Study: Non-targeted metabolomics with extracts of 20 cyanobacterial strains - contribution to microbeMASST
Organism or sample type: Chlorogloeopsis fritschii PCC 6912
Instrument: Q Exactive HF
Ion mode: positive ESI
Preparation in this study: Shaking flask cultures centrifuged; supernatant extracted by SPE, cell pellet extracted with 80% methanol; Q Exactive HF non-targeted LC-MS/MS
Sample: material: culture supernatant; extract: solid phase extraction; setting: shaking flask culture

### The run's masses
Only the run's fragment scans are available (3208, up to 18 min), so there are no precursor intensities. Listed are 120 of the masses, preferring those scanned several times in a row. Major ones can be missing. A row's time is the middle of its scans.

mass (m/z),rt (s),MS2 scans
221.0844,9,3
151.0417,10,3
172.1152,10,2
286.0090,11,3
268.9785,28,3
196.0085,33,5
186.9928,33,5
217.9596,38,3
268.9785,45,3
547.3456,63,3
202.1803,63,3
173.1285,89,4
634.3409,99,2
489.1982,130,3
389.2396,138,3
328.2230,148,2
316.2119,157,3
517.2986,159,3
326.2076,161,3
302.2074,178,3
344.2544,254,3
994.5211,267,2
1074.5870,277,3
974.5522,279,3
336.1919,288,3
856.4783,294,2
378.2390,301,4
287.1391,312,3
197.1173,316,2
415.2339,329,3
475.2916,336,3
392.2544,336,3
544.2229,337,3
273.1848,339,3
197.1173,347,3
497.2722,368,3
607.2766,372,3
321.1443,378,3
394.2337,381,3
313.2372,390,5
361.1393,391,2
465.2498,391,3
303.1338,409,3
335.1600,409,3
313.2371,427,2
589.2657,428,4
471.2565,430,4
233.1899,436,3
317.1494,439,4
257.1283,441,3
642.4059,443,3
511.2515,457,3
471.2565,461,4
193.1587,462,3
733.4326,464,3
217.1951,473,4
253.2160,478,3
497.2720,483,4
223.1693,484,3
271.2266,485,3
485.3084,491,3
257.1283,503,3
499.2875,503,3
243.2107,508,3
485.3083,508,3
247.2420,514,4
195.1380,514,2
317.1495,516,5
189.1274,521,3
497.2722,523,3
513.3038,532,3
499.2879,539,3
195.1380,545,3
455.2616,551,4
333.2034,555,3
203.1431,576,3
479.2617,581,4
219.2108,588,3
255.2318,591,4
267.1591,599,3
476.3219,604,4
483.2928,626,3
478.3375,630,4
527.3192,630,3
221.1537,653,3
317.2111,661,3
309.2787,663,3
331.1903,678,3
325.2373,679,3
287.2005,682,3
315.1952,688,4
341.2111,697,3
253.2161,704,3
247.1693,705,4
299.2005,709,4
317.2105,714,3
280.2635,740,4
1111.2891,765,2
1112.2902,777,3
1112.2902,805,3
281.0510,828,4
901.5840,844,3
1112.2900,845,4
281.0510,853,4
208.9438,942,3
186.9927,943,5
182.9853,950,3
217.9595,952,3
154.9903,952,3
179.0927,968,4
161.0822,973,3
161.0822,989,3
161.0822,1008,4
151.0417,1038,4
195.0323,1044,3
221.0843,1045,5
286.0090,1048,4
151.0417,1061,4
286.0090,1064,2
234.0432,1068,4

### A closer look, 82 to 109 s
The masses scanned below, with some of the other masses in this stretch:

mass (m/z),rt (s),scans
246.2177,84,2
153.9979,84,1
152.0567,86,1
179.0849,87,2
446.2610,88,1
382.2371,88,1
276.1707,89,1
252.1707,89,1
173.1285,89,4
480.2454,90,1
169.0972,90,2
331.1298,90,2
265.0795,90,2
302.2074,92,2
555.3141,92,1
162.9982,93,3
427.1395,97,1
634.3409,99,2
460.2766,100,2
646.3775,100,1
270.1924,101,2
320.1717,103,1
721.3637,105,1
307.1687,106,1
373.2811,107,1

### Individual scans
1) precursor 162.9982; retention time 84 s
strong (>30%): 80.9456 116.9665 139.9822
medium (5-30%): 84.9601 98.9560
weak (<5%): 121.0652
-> Reads as inorganic or metal-containing ion.

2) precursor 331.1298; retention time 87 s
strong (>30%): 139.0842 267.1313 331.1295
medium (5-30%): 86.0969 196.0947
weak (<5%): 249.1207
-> Likely formula C12H24N2O5S ([M+Na]+, ion C12H24N2NaO5S+).
Structure candidates for C12H24N2O5S [M+Na]+, most likely first: C[S+]([O-])CCNC(=O)CCNC(=O)C(O)C(C)(C)CO (in silico), p=0.14 | other, p=0.86

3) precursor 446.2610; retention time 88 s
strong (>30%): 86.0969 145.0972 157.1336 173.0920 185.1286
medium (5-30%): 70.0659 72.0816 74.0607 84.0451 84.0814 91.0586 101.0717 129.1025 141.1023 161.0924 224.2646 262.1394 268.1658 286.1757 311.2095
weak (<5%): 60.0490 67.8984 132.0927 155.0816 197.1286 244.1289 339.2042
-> Likely formula C19H35N5O7 ([M+H]+, ion C19H36N5O7+). Class: Polypeptides.

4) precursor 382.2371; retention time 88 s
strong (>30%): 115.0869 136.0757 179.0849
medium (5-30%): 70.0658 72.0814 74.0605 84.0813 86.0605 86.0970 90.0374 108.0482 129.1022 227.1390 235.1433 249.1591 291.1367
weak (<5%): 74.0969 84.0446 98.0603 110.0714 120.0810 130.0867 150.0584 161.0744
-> By mass alone: 136.0757 C8H10NO+, 115.0869 C5H11N2O+, 86.0970 C5H12N+, 86.0605 C4H8NO+, 72.0814 C4H10N+. No formula scored well. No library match.

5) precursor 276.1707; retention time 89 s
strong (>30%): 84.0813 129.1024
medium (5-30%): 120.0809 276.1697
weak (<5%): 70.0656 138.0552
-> Ion formula probably C15H22N3O2+. Class: Carboxylic acids and derivatives.
Structure candidates for C15H23N3O3 [M+H-H2O]+, most likely first: phenylalanyllysine, NCCCCC(NC(=O)C(N)Cc1ccccc1)C(=O)O, p=0.07 | Lysylphenylalanine, NCCCCC(N)C(=O)NC(Cc1ccccc1)C(=O)O, p=0.05 | other, p=0.88

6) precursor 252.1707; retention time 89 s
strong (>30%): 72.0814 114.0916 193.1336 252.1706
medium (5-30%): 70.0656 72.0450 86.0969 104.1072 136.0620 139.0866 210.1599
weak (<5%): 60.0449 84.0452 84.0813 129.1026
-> Precursor loses C2H2O to 210.1599. By mass alone: 139.0866 C7H11N2O+, 114.0916 C6H12NO+, 86.0969 C5H12N+, 72.0814 C4H10N+, 72.0450 C3H6NO+. Formula candidates: C13H22N3O2+, score 0.80. If right, neutral C13H21N3O2, [M+H]+. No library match.

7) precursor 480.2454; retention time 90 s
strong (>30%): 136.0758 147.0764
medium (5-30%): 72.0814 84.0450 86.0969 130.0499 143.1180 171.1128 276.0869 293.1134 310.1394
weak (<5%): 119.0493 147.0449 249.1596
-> Likely formula C22H33N5O7 ([M+H]+, ion C22H34N5O7+). Class: Polypeptides.

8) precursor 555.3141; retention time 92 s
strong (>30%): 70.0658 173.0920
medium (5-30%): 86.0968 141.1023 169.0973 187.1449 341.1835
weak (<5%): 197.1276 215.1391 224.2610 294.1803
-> By mass alone: 169.0973 C8H13N2O2+, 141.1023 C7H13N2O+, 86.0968 C5H12N+, 70.0658 C4H8N+. No formula scored well. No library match.

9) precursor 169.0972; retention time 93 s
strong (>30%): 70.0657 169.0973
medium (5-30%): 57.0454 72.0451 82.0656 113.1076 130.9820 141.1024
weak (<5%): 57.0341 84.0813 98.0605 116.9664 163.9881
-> Precursor loses CO to 141.1024. [M+H]+ of C8H12N2O2; best candidate, uncertain: Cyclo(-Ala-Pro), CC1N=C(O)C2CCCN2C1=O. Class: Carboxylic acids and derivatives.
Structure candidates for C8H12N2O2 [M+H]+, most likely first: Cyclo(-Ala-Pro), CC1N=C(O)C2CCCN2C1=O, p=0.65 | other, p=0.35

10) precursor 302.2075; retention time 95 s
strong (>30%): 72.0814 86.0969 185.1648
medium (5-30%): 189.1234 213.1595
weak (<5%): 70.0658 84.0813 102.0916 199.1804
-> [M+H]+ of C14H27N3O4; a weak lead is Ile-Val-Ala, CCC(C)C(N)C(=O)NC(C(=O)NC(C)C(=O)O)C(C)C or something close to it. Class: Polypeptides.
Structure candidates for C14H27N3O4 [M+H]+, most likely first: Ile-Val-Ala, CCC(C)C(N)C(=O)NC(C(=O)NC(C)C(=O)O)C(C)C, p=0.24 | Val-Ile-Ala, CCC(C)C(NC(=O)C(N)C(C)C)C(=O)NC(C)C(=O)O, p=0.04 | Leu-Val-Ala, CC(C)CC(N)C(=O)NC(C(=O)NC(C)C(=O)O)C(C)C, p=0.03 | other, p=0.69

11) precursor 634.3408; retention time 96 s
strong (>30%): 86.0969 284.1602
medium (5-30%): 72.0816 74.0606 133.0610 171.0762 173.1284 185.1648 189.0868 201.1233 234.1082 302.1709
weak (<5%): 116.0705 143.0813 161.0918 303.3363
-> By mass alone: 86.0969 C5H12N+, 74.0606 C3H8NO+. No formula scored well. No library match.

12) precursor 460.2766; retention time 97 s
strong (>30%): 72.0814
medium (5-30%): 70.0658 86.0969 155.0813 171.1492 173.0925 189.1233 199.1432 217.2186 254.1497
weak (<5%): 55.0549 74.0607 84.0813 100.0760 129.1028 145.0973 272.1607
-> Likely formula C20H37N5O7 ([M+H]+, ion C20H38N5O7+). A better scan would help confirm this.

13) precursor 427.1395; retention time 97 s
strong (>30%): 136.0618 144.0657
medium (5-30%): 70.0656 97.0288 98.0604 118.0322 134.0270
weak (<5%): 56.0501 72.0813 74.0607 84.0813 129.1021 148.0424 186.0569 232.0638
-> Likely formula C16H22N6O6S ([M+H]+, ion C16H23N6O6S+). Class: 5'-deoxyribonucleosides.
Structure candidates for C16H22N6O6S [M+H]+, most likely first: CC(=O)NC(CCSCC1OC(n2cnc3c(N)ncnc32)C(O)C1O)C(=O)O (in silico), p=0.21 | other, p=0.79

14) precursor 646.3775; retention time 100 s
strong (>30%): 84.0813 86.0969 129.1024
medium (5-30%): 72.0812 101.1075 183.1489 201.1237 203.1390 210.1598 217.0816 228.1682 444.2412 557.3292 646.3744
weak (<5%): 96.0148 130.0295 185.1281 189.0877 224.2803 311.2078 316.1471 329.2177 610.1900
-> By mass alone: 129.1024 C6H13N2O+, 101.1075 C5H13N2+, 86.0969 C5H12N+, 84.0813 C5H10N+, 72.0812 C4H10N+. No formula scored well. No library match.

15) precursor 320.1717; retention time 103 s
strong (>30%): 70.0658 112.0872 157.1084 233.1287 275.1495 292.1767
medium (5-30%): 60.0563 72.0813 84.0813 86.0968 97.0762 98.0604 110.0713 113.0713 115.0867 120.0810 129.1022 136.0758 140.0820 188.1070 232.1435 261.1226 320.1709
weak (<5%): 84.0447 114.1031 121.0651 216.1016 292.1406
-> Ion formula C15H22N5O3+; adduct and structure open.
Structure candidates for C15H21N5O3 [M+H]+, most likely first: N=C(N)NCCCC1NC(=O)C(Cc2ccc(O)cc2)NC1=O, p=0.17 | other, p=0.83

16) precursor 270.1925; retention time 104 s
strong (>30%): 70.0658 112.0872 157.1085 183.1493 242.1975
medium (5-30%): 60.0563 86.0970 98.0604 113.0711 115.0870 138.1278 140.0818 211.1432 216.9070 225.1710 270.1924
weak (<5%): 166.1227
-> Ion formula C12H24N5O2+; adduct and structure open. Class: Carboxylic acids and derivatives.

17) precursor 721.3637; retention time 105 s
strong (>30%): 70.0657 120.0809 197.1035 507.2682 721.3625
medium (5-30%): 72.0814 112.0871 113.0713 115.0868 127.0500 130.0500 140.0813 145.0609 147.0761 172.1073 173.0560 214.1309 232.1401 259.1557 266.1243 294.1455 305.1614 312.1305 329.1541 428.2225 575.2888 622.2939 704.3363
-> By mass alone: 120.0809 C8H10N+, 115.0868 C5H11N2O+, 112.0871 C5H10N3+, 72.0814 C4H10N+, 70.0657 C4H8N+. No formula scored well. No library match.

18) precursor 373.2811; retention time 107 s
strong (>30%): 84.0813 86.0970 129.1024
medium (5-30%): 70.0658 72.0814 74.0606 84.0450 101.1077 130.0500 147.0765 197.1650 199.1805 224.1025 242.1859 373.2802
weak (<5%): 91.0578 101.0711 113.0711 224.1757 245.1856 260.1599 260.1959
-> Likely formula C18H36N4O4 ([M+H]+, ion C18H37N4O4+). Class: Polypeptides.
Structure candidates for C18H36N4O4 [M+H]+, most likely first: Lys-Leu-Leu, CC(C)CC(NC(=O)C(CC(C)C)NC(=O)C(N)CCCCN)C(=O)O, p=0.08 | Lys-Leu-Ile, CCC(C)C(NC(=O)C(CC(C)C)NC(=O)C(N)CCCCN)C(=O)O, p=0.04 | Lys-Ile-Leu, CCC(C)C(NC(=O)C(N)CCCCN)C(=O)NC(CC(C)C)C(=O)O, p=0.04 | Lys-Ile-Ile, CCC(C)C(NC(=O)C(NC(=O)C(N)CCCCN)C(C)CC)C(=O)O, p=0.04 | other, p=0.80

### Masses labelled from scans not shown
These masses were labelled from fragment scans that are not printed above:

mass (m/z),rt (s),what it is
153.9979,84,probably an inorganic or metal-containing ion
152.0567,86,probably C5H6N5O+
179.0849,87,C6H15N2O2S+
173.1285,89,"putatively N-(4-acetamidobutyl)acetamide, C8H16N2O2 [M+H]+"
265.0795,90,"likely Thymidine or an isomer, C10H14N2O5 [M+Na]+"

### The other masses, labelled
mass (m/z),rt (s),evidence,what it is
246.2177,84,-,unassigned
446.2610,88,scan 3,probably C19H35N5O7 [M+H]+
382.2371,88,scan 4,unassigned
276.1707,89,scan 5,tentatively C15H22N3O2+
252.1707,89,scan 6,unassigned
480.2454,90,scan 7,probably C22H33N5O7 [M+H]+
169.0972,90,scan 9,"tentatively Cyclo(-Ala-Pro), C8H12N2O2 [M+H]+"
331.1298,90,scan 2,probably C12H24N2O5S [M+Na]+
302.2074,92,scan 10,"tentatively Ile-Val-Ala or an isomer, C14H27N3O4 [M+H]+"
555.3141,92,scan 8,unassigned
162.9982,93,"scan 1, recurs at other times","probably an inorganic or metal-containing ion (perhaps background, or a peak's tail)"
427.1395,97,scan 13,probably C16H22N6O6S [M+H]+
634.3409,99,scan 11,unassigned
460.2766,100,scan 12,probably C20H37N5O7 [M+H]+
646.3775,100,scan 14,unassigned
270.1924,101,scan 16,C12H24N5O2+
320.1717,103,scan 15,C15H22N5O3+
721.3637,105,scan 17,unassigned
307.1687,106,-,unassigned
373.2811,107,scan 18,probably C18H36N4O4 [M+H]+